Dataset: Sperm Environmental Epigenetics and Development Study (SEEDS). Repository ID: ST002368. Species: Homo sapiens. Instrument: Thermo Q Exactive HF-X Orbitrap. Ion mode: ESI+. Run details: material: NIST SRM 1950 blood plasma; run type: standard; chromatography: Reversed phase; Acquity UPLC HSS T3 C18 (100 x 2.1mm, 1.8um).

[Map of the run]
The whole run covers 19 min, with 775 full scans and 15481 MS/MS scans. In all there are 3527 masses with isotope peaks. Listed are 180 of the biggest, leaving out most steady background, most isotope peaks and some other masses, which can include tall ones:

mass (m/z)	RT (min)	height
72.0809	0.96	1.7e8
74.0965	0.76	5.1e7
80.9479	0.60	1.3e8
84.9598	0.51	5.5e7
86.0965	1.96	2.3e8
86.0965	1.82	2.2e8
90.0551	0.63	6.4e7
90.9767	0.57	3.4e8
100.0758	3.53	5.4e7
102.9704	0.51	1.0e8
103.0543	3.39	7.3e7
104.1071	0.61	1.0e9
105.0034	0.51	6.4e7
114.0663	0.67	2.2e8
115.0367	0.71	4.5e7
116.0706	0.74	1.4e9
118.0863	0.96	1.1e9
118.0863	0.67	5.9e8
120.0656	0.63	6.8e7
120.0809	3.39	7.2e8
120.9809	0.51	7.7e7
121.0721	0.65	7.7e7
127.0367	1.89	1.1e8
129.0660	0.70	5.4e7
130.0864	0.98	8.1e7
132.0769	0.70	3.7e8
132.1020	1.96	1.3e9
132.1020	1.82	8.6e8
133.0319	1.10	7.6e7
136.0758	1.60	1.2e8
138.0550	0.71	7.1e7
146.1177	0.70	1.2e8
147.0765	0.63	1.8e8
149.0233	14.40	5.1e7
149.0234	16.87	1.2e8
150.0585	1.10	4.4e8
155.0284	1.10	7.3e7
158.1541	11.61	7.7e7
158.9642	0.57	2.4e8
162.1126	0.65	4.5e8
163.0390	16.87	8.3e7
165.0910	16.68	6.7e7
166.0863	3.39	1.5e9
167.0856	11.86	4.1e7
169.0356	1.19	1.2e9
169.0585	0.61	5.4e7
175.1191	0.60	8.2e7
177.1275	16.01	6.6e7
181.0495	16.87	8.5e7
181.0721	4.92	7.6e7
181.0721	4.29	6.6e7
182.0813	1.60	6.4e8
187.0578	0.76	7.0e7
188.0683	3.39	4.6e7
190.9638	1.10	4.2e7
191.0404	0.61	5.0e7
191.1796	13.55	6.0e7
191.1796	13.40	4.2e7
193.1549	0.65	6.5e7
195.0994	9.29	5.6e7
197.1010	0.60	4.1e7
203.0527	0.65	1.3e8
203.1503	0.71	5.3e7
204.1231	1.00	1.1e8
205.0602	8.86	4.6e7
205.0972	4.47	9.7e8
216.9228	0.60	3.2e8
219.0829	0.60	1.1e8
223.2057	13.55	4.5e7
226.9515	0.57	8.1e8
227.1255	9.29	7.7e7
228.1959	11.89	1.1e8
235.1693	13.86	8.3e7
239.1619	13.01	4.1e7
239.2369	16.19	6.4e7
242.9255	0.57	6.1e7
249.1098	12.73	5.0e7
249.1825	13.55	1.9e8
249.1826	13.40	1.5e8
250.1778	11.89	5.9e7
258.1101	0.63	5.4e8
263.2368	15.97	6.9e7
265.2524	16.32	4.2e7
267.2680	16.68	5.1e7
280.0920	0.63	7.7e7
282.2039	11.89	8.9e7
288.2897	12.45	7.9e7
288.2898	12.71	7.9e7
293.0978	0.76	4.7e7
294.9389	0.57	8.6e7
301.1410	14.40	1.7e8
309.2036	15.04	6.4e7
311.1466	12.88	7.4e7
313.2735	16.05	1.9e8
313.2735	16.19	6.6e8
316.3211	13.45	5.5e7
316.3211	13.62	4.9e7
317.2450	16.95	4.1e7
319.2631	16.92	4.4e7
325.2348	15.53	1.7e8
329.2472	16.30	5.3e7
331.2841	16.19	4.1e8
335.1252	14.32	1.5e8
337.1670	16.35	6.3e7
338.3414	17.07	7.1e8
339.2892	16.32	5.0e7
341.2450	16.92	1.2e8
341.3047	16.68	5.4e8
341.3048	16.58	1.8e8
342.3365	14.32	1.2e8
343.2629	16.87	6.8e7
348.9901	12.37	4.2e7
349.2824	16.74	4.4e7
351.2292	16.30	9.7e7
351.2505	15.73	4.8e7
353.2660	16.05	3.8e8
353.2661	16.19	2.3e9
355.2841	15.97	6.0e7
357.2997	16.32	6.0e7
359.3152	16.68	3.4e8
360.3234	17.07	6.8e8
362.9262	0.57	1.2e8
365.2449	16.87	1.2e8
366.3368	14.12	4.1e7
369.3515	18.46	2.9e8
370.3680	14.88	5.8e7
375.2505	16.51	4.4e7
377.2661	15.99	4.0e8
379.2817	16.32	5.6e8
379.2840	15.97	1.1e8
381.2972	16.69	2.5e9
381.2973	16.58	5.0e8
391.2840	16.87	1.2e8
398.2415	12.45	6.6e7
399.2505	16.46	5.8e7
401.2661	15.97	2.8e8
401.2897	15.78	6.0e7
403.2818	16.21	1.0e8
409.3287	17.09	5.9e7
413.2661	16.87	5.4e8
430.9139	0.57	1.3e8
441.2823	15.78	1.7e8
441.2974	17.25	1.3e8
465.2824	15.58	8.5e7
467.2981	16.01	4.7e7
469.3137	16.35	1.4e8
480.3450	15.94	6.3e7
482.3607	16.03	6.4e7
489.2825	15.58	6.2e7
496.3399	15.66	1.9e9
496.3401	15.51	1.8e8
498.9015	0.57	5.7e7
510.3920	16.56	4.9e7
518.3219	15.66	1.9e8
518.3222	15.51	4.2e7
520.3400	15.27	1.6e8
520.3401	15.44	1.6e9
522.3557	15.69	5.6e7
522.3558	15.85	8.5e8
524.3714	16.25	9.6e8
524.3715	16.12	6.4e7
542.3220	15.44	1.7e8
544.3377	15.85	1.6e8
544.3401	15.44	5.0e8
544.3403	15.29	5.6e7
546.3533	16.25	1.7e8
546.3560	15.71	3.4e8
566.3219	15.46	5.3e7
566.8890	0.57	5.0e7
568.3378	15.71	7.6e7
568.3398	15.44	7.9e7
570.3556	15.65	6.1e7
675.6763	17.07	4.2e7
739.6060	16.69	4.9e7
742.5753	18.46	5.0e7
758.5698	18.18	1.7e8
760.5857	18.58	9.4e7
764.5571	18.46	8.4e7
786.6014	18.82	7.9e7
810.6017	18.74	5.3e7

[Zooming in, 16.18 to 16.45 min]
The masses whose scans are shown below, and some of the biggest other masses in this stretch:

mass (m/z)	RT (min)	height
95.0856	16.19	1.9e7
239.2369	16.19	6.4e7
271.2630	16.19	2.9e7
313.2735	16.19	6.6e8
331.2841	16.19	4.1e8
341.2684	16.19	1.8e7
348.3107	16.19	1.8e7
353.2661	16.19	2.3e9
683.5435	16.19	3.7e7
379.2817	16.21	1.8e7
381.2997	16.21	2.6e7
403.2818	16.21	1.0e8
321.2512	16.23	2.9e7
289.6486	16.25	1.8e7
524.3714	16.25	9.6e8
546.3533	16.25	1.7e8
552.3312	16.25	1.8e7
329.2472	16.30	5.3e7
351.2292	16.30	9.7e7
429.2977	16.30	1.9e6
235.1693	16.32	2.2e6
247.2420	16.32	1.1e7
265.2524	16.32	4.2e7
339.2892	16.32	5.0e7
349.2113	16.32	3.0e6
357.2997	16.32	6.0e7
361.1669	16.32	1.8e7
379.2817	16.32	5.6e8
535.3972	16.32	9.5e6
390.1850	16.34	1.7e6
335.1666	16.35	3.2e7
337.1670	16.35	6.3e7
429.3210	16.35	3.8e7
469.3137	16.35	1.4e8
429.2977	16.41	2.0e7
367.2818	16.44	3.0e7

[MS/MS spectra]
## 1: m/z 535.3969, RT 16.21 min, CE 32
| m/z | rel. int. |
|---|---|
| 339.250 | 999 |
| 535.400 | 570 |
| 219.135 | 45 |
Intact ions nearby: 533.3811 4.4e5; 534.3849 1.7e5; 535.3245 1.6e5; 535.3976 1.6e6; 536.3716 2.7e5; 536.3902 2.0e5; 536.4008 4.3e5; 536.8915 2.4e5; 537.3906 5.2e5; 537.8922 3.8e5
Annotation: No confident formula. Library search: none.

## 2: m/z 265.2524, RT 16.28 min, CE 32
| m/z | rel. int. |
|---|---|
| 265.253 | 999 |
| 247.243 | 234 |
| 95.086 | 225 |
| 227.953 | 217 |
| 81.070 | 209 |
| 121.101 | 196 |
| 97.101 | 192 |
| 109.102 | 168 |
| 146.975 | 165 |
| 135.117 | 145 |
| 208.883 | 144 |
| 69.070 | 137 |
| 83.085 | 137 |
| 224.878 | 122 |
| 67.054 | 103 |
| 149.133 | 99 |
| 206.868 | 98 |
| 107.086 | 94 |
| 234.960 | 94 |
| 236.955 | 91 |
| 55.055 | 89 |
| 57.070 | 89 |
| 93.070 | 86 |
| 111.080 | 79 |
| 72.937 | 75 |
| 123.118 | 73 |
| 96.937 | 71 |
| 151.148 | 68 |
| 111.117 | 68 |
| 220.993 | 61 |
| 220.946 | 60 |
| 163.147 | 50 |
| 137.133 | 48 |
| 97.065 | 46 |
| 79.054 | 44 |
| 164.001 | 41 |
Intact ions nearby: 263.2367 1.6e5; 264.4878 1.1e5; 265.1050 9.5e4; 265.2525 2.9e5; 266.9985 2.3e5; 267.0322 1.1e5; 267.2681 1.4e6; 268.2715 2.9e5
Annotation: The ion is C18H33O+. Estimated probability 1.00.
Peaks:
  265.253 = C18H33O+ precursor
  163.147 = C12H19+ loss of C6H14O
  151.148 = C11H19+ loss of C7H14O
  149.133 = C11H17+ loss of C7H16O
  137.133 = C10H17+ loss of C8H16O
  135.117 = C10H15+ loss of C8H18O
  123.118 = C9H15+ loss of C9H18O
  121.101 = C9H13+ loss of C9H20O
  111.117 = C8H15+ loss of C10H18O
  111.080 = C7H11O+ loss of C11H22
  109.102 = C8H13+ loss of C10H20O
  107.086 = C8H11+ loss of C10H22O
  97.101 = C7H13+ loss of C11H20O
  97.065 = C6H9O+ loss of C12H24
  95.086 = C7H11+ loss of C11H22O
  93.070 = C7H9+ loss of C11H24O
  83.085 = C6H11+ loss of C12H22O
  81.070 = C6H9+ loss of C12H24O
  79.054 = C6H7+ loss of C12H26O
  69.070 = C5H9+ loss of C13H24O
  67.054 = C5H7+ loss of C13H26O
  57.070 = C4H9+
  55.055 = C4H7+

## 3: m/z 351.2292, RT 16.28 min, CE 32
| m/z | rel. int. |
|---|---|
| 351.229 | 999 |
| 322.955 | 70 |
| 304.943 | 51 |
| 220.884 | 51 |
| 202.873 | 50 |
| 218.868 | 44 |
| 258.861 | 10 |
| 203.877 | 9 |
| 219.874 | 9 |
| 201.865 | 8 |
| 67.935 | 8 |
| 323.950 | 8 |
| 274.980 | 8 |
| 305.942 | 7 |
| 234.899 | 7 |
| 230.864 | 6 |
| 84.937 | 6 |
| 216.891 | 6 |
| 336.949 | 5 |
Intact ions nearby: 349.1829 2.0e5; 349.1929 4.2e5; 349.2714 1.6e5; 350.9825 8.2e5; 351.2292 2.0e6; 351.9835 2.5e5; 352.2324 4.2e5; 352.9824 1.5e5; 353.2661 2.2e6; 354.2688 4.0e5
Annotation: The ion is C22H32NaO2+. This ion alone may not settle the call.

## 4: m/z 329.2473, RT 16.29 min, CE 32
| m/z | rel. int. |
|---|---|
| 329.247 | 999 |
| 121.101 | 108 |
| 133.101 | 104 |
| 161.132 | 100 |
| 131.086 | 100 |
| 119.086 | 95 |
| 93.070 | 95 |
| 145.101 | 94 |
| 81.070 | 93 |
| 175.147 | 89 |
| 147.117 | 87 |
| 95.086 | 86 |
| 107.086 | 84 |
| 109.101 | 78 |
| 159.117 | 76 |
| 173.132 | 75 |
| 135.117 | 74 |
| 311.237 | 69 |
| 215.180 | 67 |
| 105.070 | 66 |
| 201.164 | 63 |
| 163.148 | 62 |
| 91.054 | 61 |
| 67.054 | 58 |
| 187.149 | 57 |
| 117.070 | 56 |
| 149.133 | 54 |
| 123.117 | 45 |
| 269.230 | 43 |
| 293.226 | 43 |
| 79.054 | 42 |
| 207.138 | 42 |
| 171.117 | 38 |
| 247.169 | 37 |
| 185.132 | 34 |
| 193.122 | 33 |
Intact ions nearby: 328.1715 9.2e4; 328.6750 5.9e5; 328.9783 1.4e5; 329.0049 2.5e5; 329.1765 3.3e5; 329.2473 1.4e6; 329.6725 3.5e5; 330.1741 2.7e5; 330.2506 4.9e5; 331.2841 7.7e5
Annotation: The ion is C22H33O2+. Estimated probability 1.00. Class: Fatty Acyls.
Peaks:
  329.247 = C22H33O2+ precursor
  311.237 = C22H31O+ loss of H2O
  293.226 = C22H29+ loss of 2 H2O
  247.169 = C16H23O2+ loss of C6H10
  215.180 = C16H23+ loss of C6H10O2
  207.138 = C13H19O2+ loss of C9H14
  201.164 = C15H21+ loss of C7H12O2
  193.122 = C12H17O2+ loss of C10H16
  187.149 = C14H19+ loss of C8H14O2
  185.132 = C14H17+ loss of C8H16O2
  175.147 = C13H19+ loss of C9H14O2
  173.132 = C13H17+ loss of C9H16O2
  171.117 = C13H15+ loss of C9H18O2
  163.148 = C12H19+ loss of C10H14O2
  161.132 = C12H17+ loss of C10H16O2
  159.117 = C12H15+ loss of C10H18O2
  149.133 = C11H17+ loss of C11H16O2
  147.117 = C11H15+ loss of C11H18O2
  145.101 = C11H13+ loss of C11H20O2
  135.117 = C10H15+ loss of C12H18O2
  133.101 = C10H13+ loss of C12H20O2
  131.086 = C10H11+ loss of C12H22O2
  123.117 = C9H15+
  121.101 = C9H13+
  119.086 = C9H11+
  117.070 = C9H9+
  109.101 = C8H13+
  107.086 = C8H11+
  105.070 = C8H9+
  95.086 = C7H11+
  93.070 = C7H9+
  91.054 = C7H7+
  81.070 = C6H9+
  79.054 = C6H7+
  67.054 = C5H7+

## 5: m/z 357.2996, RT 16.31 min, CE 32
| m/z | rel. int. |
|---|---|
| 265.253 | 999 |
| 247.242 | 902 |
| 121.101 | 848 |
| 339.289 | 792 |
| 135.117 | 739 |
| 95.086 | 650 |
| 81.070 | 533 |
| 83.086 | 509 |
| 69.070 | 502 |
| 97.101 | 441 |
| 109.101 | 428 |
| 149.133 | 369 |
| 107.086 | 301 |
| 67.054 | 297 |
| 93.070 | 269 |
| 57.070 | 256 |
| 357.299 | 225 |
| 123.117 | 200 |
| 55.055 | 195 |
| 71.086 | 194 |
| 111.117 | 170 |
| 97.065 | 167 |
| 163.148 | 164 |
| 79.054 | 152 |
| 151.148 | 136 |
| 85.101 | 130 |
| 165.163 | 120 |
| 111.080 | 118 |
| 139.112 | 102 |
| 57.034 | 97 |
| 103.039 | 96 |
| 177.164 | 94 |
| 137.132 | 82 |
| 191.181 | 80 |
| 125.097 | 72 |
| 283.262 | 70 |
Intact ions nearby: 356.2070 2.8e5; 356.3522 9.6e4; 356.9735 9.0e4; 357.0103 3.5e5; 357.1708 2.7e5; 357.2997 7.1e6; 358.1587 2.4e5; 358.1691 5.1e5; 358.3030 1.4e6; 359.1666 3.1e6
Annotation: [M+H]+ of MG 18:1, C21H40O4; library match, given at the level the spectrum supports. Belongs to monoacylglycerol.
Peaks:
  357.299 = C21H41O4+ precursor
  339.289 = C21H39O3+ loss of H2O
  265.253 = C18H33O+ loss of C3H8O3
  247.242 = C18H31+
  177.164 = C13H21+
  165.163 = C12H21+ loss of C9H20O4
  163.148 = C12H19+
  151.148 = C11H19+
  149.133 = C11H17+
  139.112 = C9H15O+
  137.132 = C10H17+
  135.117 = C10H15+
  125.097 = C8H13O+
  123.117 = C9H15+
  121.101 = C9H13+
  111.117 = C8H15+
  111.080 = C7H11O+
  109.101 = C8H13+
  107.086 = C8H11+
  97.101 = C7H13+
  97.065 = C6H9O+
  95.086 = C7H11+
  93.070 = C7H9+
  85.101 = C6H13+
  83.086 = C6H11+
  81.070 = C6H9+
  79.054 = C6H7+
  71.086 = C5H11+
  69.070 = C5H9+
  67.054 = C5H7+
  57.070 = C4H9+
  57.034 = C3H5O+
  55.055 = C4H7+

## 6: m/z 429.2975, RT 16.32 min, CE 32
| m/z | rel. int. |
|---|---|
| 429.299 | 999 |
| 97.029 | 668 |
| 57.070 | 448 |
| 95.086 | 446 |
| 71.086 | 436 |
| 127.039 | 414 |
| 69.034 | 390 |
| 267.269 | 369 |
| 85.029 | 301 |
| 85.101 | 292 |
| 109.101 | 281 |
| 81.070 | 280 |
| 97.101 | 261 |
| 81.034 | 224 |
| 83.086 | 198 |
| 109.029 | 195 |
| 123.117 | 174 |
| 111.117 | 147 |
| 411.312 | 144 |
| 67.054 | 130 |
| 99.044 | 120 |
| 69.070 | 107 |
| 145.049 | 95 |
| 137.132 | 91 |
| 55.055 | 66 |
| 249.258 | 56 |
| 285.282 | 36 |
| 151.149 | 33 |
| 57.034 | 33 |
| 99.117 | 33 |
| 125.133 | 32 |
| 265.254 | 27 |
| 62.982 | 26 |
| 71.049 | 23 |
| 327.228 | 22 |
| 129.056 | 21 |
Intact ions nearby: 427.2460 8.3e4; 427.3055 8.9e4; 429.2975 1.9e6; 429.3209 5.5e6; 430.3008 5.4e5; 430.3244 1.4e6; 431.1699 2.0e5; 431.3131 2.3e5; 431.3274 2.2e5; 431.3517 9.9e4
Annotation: Ranked ion formulas (unconfirmed): C25H42NaO4+ 0.71. The first would be C25H42O4 as [M+Na]+. Assuming C25H42NaO4+: peaks explained: 267.269 C18H35O+, 249.258 C18H33+, 151.149 C11H19+, 145.049 C6H9O4+, 137.132 C10H17+, 127.039 C6H7O3+, 125.133 C9H17+, 123.117 C9H15+, 111.117 C8H15+, 109.101 C8H13+, 109.029 C6H5O2+, 99.117 C7H15+, 99.044 C5H7O2+, 97.101 C7H13+, 97.029 C5H5O2+, 95.086 C7H11+, 85.101 C6H13+, 85.029 C4H5O2+, 83.086 C6H11+, 81.070 C6H9+, 81.034 C5H5O+, 71.086 C5H11+, 69.070 C5H9+, 69.034 C4H5O+, 67.054 C5H7+, 57.070 C4H9+, 57.034 C3H5O+, 55.055 C4H7+. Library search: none. The spectrum may be mixed.

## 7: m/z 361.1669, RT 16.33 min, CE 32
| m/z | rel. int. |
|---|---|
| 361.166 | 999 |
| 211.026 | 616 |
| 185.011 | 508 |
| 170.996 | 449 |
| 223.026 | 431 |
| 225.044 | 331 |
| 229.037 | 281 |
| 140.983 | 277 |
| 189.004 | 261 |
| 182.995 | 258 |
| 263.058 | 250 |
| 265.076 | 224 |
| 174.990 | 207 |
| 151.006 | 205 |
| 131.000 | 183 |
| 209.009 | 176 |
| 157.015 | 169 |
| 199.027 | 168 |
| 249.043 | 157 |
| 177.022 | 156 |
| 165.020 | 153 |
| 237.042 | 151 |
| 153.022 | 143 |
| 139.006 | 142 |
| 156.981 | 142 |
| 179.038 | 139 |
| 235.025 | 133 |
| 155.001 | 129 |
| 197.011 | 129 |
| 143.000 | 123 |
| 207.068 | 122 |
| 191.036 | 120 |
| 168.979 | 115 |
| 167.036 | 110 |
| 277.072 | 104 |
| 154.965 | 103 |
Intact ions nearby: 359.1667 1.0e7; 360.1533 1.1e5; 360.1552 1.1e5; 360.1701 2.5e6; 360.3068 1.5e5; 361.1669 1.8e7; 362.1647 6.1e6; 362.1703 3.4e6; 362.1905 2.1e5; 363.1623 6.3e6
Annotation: Reads as metal adduct ion. Estimated probability 0.87.

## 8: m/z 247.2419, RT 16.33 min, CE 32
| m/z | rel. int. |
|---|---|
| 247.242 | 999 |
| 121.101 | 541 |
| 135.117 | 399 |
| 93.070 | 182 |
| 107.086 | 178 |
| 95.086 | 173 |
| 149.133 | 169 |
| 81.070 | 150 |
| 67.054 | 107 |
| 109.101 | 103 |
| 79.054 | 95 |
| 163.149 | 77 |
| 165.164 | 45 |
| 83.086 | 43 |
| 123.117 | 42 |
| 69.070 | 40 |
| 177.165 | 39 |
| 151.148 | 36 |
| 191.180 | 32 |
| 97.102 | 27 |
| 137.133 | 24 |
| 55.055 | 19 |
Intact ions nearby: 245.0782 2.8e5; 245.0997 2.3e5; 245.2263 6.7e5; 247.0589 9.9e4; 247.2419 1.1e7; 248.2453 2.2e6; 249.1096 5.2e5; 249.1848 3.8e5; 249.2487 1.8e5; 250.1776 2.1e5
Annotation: Appears at about the same time as scan 5, which has this ion among its fragments, so it may be a piece formed before the scan. Going by this scan only: The ion is C18H31+. Estimated probability 1.00.
Peaks:
  247.242 = C18H31+ precursor
  191.180 = C14H23+ loss of C4H8
  177.165 = C13H21+ loss of C5H10
  165.164 = C12H21+ loss of C6H10
  163.149 = C12H19+ loss of C6H12
  151.148 = C11H19+ loss of C7H12
  149.133 = C11H17+ loss of C7H14
  137.133 = C10H17+ loss of C8H14
  135.117 = C10H15+ loss of C8H16
  123.117 = C9H15+ loss of C9H16
  121.101 = C9H13+ loss of C9H18
  109.101 = C8H13+ loss of C10H18
  107.086 = C8H11+ loss of C10H20
  97.102 = C7H13+ loss of C11H18
  95.086 = C7H11+ loss of C11H20
  93.070 = C7H9+ loss of C11H22
  83.086 = C6H11+ loss of C12H20
  81.070 = C6H9+ loss of C12H22
  79.054 = C6H7+ loss of C12H24
  69.070 = C5H9+ loss of C13H22
  67.054 = C5H7+ loss of C13H24

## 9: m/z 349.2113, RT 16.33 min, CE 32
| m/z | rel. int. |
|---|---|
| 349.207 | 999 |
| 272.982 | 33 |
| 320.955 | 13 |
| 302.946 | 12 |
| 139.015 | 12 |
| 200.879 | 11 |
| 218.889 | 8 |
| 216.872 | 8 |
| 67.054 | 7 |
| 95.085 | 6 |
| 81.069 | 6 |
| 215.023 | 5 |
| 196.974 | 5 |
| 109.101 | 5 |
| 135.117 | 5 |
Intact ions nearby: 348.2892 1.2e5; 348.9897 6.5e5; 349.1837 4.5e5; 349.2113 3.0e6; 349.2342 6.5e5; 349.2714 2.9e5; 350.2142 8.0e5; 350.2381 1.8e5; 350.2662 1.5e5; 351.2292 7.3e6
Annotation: Low-mass fragments fit 135.117 C10H15+, 109.101 C8H13+, 81.069 C6H9+, 67.054 C5H7+. No confident formula. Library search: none.

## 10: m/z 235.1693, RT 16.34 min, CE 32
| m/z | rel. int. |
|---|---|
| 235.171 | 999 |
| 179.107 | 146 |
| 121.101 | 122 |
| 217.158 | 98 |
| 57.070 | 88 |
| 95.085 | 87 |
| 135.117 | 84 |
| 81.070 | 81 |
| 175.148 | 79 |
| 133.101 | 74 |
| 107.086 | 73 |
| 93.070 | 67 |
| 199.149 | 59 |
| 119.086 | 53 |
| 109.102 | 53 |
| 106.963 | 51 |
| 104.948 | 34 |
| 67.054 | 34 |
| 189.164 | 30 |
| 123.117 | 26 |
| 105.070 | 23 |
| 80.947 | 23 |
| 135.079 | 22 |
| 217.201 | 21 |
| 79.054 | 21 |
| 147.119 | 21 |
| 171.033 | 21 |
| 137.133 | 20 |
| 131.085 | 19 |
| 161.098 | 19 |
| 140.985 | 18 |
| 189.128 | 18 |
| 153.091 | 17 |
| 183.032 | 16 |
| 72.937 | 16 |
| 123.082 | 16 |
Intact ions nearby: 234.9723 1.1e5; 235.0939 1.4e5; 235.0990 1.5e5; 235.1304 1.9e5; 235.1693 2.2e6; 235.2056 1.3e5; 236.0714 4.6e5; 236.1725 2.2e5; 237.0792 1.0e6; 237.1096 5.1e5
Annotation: The ion is C15H23O2+. Estimated probability 1.00.
Peaks:
  235.171 = C15H23O2+ precursor
  199.149 = C15H19+ loss of 2 H2O
  189.164 = C14H21+ loss of CH2O2
  189.128 = C13H17O+ loss of C2H6O
  179.107 = C11H15O2+ loss of C4H8
  175.148 = C13H19+ loss of C2H4O2
  153.091 = C9H13O2+ loss of C6H10
  137.133 = C10H17+ loss of C5H6O2
  135.117 = C10H15+ loss of C5H8O2
  133.101 = C10H13+ loss of C5H10O2
  131.085 = C10H11+ loss of C5H12O2
  123.117 = C9H15+ loss of C6H8O2
  121.101 = C9H13+ loss of C6H10O2
  119.086 = C9H11+ loss of C6H12O2
  109.102 = C8H13+ loss of C7H10O2
  107.086 = C8H11+ loss of C7H12O2
  105.070 = C8H9+ loss of C7H14O2
  95.085 = C7H11+ loss of C8H12O2
  93.070 = C7H9+ loss of C8H14O2
  81.070 = C6H9+ loss of C9H14O2
  79.054 = C6H7+ loss of C9H16O2
  67.054 = C5H7+ loss of C10H16O2
  57.070 = C4H9+ loss of C11H14O2

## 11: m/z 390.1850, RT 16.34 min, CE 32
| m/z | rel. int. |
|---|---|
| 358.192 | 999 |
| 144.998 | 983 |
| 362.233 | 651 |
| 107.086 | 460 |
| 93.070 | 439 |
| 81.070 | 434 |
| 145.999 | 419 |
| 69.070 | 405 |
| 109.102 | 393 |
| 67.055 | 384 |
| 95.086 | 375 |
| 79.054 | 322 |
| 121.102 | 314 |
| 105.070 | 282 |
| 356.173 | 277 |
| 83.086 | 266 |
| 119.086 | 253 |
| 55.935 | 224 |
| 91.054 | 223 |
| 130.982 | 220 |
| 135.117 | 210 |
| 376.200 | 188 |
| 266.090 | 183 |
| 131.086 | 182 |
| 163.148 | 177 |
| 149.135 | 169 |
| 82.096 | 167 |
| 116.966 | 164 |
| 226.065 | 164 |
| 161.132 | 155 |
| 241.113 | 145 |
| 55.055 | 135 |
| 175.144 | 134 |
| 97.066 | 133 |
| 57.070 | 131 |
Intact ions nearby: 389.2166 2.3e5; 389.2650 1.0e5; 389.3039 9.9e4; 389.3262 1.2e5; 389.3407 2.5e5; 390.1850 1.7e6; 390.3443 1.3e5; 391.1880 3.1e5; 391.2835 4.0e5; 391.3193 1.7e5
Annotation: Low-mass fragments fit 163.148 C12H19+, 161.132 C12H17+, 135.117 C10H15+, 131.086 C10H11+, 121.102 C9H13+, 109.102 C8H13+, 105.070 C8H9+, 95.086 C7H11+, 93.070 C7H9+, 91.054 C7H7+, 83.086 C6H11+, 81.070 C6H9+, 79.054 C6H7+, 69.070 C5H9+, 67.055 C5H7+, 57.070 C4H9+, 55.055 C4H7+. Often a marker: 91.054 (benzyl or tropylium); isomers are possible. No confident formula. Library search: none.

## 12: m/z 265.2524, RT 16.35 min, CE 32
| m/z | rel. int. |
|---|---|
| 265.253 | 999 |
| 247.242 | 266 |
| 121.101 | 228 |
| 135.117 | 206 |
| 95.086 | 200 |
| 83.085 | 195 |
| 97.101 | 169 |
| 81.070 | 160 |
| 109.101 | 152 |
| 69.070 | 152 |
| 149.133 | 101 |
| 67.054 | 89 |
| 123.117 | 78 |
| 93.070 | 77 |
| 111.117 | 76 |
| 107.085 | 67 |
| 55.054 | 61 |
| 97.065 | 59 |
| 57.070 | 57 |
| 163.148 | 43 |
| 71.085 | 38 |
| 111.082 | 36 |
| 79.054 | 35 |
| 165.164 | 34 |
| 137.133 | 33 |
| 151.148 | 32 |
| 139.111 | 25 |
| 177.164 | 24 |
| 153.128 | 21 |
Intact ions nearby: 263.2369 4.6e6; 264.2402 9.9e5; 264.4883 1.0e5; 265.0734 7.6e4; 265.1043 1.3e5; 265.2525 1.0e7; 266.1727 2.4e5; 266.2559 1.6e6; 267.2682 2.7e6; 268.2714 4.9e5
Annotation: Elutes with scan 5, whose fragments include this mass, so it may be a piece formed before the scan. Going by this scan only: The ion is C18H33O+. Estimated probability 1.00. Class: Fatty Acyls.
Peaks:
  265.253 = C18H33O+ precursor
  247.242 = C18H31+ loss of H2O
  177.164 = C13H21+ loss of C5H12O
  165.164 = C12H21+ loss of C6H12O
  163.148 = C12H19+ loss of C6H14O
  153.128 = C10H17O+ loss of C8H16
  151.148 = C11H19+ loss of C7H14O
  149.133 = C11H17+ loss of C7H16O
  139.111 = C9H15O+ loss of C9H18
  137.133 = C10H17+ loss of C8H16O
  135.117 = C10H15+ loss of C8H18O
  123.117 = C9H15+ loss of C9H18O
  121.101 = C9H13+ loss of C9H20O
  111.117 = C8H15+ loss of C10H18O
  109.101 = C8H13+ loss of C10H20O
  107.085 = C8H11+ loss of C10H22O
  97.101 = C7H13+ loss of C11H20O
  97.065 = C6H9O+ loss of C12H24
  95.086 = C7H11+ loss of C11H22O
  93.070 = C7H9+ loss of C11H24O
  83.085 = C6H11+ loss of C12H22O
  81.070 = C6H9+ loss of C12H24O
  79.054 = C6H7+ loss of C12H26O
  71.085 = C5H11+ loss of C13H22O
  69.070 = C5H9+ loss of C13H24O
  67.054 = C5H7+ loss of C13H26O
  57.070 = C4H9+
  55.054 = C4H7+

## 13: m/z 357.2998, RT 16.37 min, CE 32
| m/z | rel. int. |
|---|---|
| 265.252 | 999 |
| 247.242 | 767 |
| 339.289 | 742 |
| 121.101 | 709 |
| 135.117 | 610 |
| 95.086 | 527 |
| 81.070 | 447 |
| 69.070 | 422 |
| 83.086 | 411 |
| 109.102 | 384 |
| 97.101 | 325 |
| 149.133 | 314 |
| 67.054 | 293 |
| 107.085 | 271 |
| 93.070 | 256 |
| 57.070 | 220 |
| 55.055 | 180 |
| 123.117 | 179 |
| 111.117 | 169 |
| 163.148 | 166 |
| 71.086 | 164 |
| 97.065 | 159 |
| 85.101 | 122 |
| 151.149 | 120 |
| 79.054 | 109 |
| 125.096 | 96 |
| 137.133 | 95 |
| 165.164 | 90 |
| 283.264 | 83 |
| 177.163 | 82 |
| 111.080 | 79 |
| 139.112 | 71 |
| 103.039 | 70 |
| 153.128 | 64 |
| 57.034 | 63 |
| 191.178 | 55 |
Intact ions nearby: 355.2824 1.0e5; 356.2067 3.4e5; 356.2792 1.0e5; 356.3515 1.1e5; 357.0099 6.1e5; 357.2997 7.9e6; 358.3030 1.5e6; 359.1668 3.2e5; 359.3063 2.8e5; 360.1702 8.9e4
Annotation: [M+H]+ of MG 18:1, C21H40O4; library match, given at the level the spectrum supports. The chain is known only by its carbons and double bonds. (monoacylglycerol).
Peaks:
  339.289 = C21H39O3+ loss of H2O
  283.264 = C18H35O2+ loss of C3H6O2
  265.252 = C18H33O+ loss of C3H8O3
  247.242 = C18H31+
  177.163 = C13H21+
  165.164 = C12H21+ loss of C9H20O4
  163.148 = C12H19+
  153.128 = C10H17O+
  151.149 = C11H19+
  149.133 = C11H17+
  139.112 = C9H15O+
  137.133 = C10H17+
  135.117 = C10H15+
  125.096 = C8H13O+
  123.117 = C9H15+
  121.101 = C9H13+
  111.117 = C8H15+
  111.080 = C7H11O+
  109.102 = C8H13+
  107.085 = C8H11+
  97.101 = C7H13+
  97.065 = C6H9O+
  95.086 = C7H11+
  93.070 = C7H9+
  85.101 = C6H13+
  83.086 = C6H11+
  81.070 = C6H9+
  79.054 = C6H7+
  71.086 = C5H11+
  69.070 = C5H9+
  67.054 = C5H7+
  57.070 = C4H9+
  57.034 = C3H5O+
  55.055 = C4H7+

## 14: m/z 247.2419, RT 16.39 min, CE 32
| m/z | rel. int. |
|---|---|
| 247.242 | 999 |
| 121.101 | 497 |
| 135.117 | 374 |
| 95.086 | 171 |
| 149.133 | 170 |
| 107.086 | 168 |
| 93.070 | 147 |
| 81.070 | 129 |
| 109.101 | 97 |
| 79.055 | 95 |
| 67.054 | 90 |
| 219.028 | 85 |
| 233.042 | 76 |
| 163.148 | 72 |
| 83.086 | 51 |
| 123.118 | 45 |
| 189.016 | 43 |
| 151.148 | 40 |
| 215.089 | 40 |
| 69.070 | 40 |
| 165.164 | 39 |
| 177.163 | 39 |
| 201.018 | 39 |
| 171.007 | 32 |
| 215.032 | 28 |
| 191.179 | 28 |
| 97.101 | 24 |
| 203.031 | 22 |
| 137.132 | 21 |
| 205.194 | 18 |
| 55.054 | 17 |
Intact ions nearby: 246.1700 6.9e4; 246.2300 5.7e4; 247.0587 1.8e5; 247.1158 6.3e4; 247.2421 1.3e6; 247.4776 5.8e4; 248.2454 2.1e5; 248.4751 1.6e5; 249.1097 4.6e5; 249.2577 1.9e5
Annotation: Elutes with scan 5, whose fragments include this mass, so it may be a piece formed before the scan. Going by this scan only: The ion is C18H31+. Possibly formed in the source. Estimated probability 1.00.
Peaks:
  247.242 = C18H31+ precursor
  191.179 = C14H23+ loss of C4H8
  177.163 = C13H21+ loss of C5H10
  165.164 = C12H21+ loss of C6H10
  163.148 = C12H19+ loss of C6H12
  151.148 = C11H19+ loss of C7H12
  149.133 = C11H17+ loss of C7H14
  137.132 = C10H17+ loss of C8H14
  135.117 = C10H15+ loss of C8H16
  123.118 = C9H15+ loss of C9H16
  121.101 = C9H13+ loss of C9H18
  109.101 = C8H13+ loss of C10H18
  107.086 = C8H11+ loss of C10H20
  97.101 = C7H13+ loss of C11H18
  95.086 = C7H11+ loss of C11H20
  93.070 = C7H9+ loss of C11H22
  83.086 = C6H11+ loss of C12H20
  81.070 = C6H9+ loss of C12H22
  79.055 = C6H7+ loss of C12H24
  69.070 = C5H9+ loss of C13H22
  67.054 = C5H7+ loss of C13H24

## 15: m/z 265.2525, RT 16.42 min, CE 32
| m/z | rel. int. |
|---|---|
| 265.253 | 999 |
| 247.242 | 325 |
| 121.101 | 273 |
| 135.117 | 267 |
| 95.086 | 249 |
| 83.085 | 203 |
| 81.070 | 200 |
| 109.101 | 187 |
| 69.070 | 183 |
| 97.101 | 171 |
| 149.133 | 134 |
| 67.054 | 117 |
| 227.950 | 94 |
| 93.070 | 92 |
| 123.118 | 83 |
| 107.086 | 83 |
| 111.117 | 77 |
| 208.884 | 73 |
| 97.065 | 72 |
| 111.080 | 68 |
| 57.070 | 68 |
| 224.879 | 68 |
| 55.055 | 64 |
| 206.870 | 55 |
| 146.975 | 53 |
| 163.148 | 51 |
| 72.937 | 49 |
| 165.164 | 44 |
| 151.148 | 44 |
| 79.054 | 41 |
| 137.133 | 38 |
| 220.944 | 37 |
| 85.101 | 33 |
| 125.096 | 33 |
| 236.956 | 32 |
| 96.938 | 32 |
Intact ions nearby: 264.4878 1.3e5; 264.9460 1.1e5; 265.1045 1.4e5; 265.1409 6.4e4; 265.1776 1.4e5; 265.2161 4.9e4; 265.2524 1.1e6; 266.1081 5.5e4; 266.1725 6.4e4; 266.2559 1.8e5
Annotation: Comes out with scan 5, which has this ion among its fragments, so it may be a piece formed before the scan. Without that clue: The ion is C18H33O+. Estimated probability 1.00. Class: Fatty Acyls. Possibly formed in the source.
Peaks:
  265.253 = C18H33O+ precursor
  247.242 = C18H31+ loss of H2O
  165.164 = C12H21+ loss of C6H12O
  163.148 = C12H19+ loss of C6H14O
  151.148 = C11H19+ loss of C7H14O
  149.133 = C11H17+ loss of C7H16O
  137.133 = C10H17+ loss of C8H16O
  135.117 = C10H15+ loss of C8H18O
  125.096 = C8H13O+ loss of C10H20
  123.118 = C9H15+ loss of C9H18O
  121.101 = C9H13+ loss of C9H20O
  111.117 = C8H15+ loss of C10H18O
  111.080 = C7H11O+ loss of C11H22
  109.101 = C8H13+ loss of C10H20O
  107.086 = C8H11+ loss of C10H22O
  97.101 = C7H13+ loss of C11H20O
  97.065 = C6H9O+ loss of C12H24
  95.086 = C7H11+ loss of C11H22O
  93.070 = C7H9+ loss of C11H24O
  85.101 = C6H13+ loss of C12H20O
  83.085 = C6H11+ loss of C12H22O
  81.070 = C6H9+ loss of C12H24O
  79.054 = C6H7+ loss of C12H26O
  69.070 = C5H9+ loss of C13H24O
  67.054 = C5H7+ loss of C13H26O
  57.070 = C4H9+
  55.055 = C4H7+

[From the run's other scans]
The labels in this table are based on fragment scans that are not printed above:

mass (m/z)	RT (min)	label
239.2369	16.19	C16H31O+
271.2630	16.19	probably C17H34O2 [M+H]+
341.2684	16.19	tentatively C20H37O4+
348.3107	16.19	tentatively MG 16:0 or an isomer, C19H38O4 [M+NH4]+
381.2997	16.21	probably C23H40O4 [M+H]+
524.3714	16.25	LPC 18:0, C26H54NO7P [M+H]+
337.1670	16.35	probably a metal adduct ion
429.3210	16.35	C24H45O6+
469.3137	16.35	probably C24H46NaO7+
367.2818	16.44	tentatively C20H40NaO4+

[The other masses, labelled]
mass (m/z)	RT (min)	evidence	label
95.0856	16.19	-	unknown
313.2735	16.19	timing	probably [M+H-H2O]+ of the molecule that gives 348.3107 (tentatively MG 16:0 or an isomer)
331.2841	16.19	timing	probably [M+H]+ of the molecule that gives 348.3107 (tentatively MG 16:0 or an isomer)
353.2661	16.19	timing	probably [M+Na]+ of the molecule that gives 348.3107 (tentatively MG 16:0 or an isomer)
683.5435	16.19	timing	probably [2M+Na]+ of the molecule that gives 348.3107 (tentatively MG 16:0 or an isomer)
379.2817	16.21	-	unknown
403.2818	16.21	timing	probably [M+Na]+ of the molecule that gives 381.2997 (C23H40O4)
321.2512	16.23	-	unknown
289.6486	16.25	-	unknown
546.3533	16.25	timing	probably [M+Na]+ of the molecule that gives 524.3714 (LPC 18:0)
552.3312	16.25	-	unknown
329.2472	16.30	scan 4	C22H33O2+
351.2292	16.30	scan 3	probably C22H32NaO2+
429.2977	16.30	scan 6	unknown
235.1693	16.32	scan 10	C15H23O2+
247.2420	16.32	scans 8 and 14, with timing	C18H31+, probably an in-source fragment of the molecule that gives 357.2997 (putatively MG 18:1)
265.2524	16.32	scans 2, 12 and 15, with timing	C18H33O+, probably an in-source fragment of the molecule that gives 357.2997 (putatively MG 18:1)
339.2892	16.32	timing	probably [M+H-H2O]+ of the molecule that gives 357.2997 (putatively MG 18:1)
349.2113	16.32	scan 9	unknown
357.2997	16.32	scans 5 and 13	putatively MG 18:1, C21H40O4 [M+H]+
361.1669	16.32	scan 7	probably a metal adduct ion
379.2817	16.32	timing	probably [M+Na]+ of the molecule that gives 357.2997 (putatively MG 18:1)
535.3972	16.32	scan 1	unknown
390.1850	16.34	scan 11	unknown
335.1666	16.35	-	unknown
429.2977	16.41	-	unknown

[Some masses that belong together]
- At 16.19 min, 5 masses probably come from one molecule, tentatively MG 16:0 or an isomer (C19H38O4): 348.3107 [M+NH4]+, 331.2841 [M+H]+, 353.2661 [M+Na]+, 313.2735 [M+H-H2O]+ and 683.5435 [2M+Na]+.
- At 16.21 min, 2 masses probably come from one molecule, C23H40O4: 381.2997 [M+H]+ and 403.2818 [M+Na]+.
- At 16.25 min, 2 masses probably come from one molecule, LPC 18:0 (C26H54NO7P): 524.3714 [M+H]+ and 546.3533 [M+Na]+.
- At 16.32 min, 5 masses probably come from one molecule, putatively MG 18:1 (C21H40O4): 357.2997 [M+H]+, 379.2817 [M+Na]+, 339.2892 [M+H-H2O]+, 247.2420 fragment and 265.2524 fragment.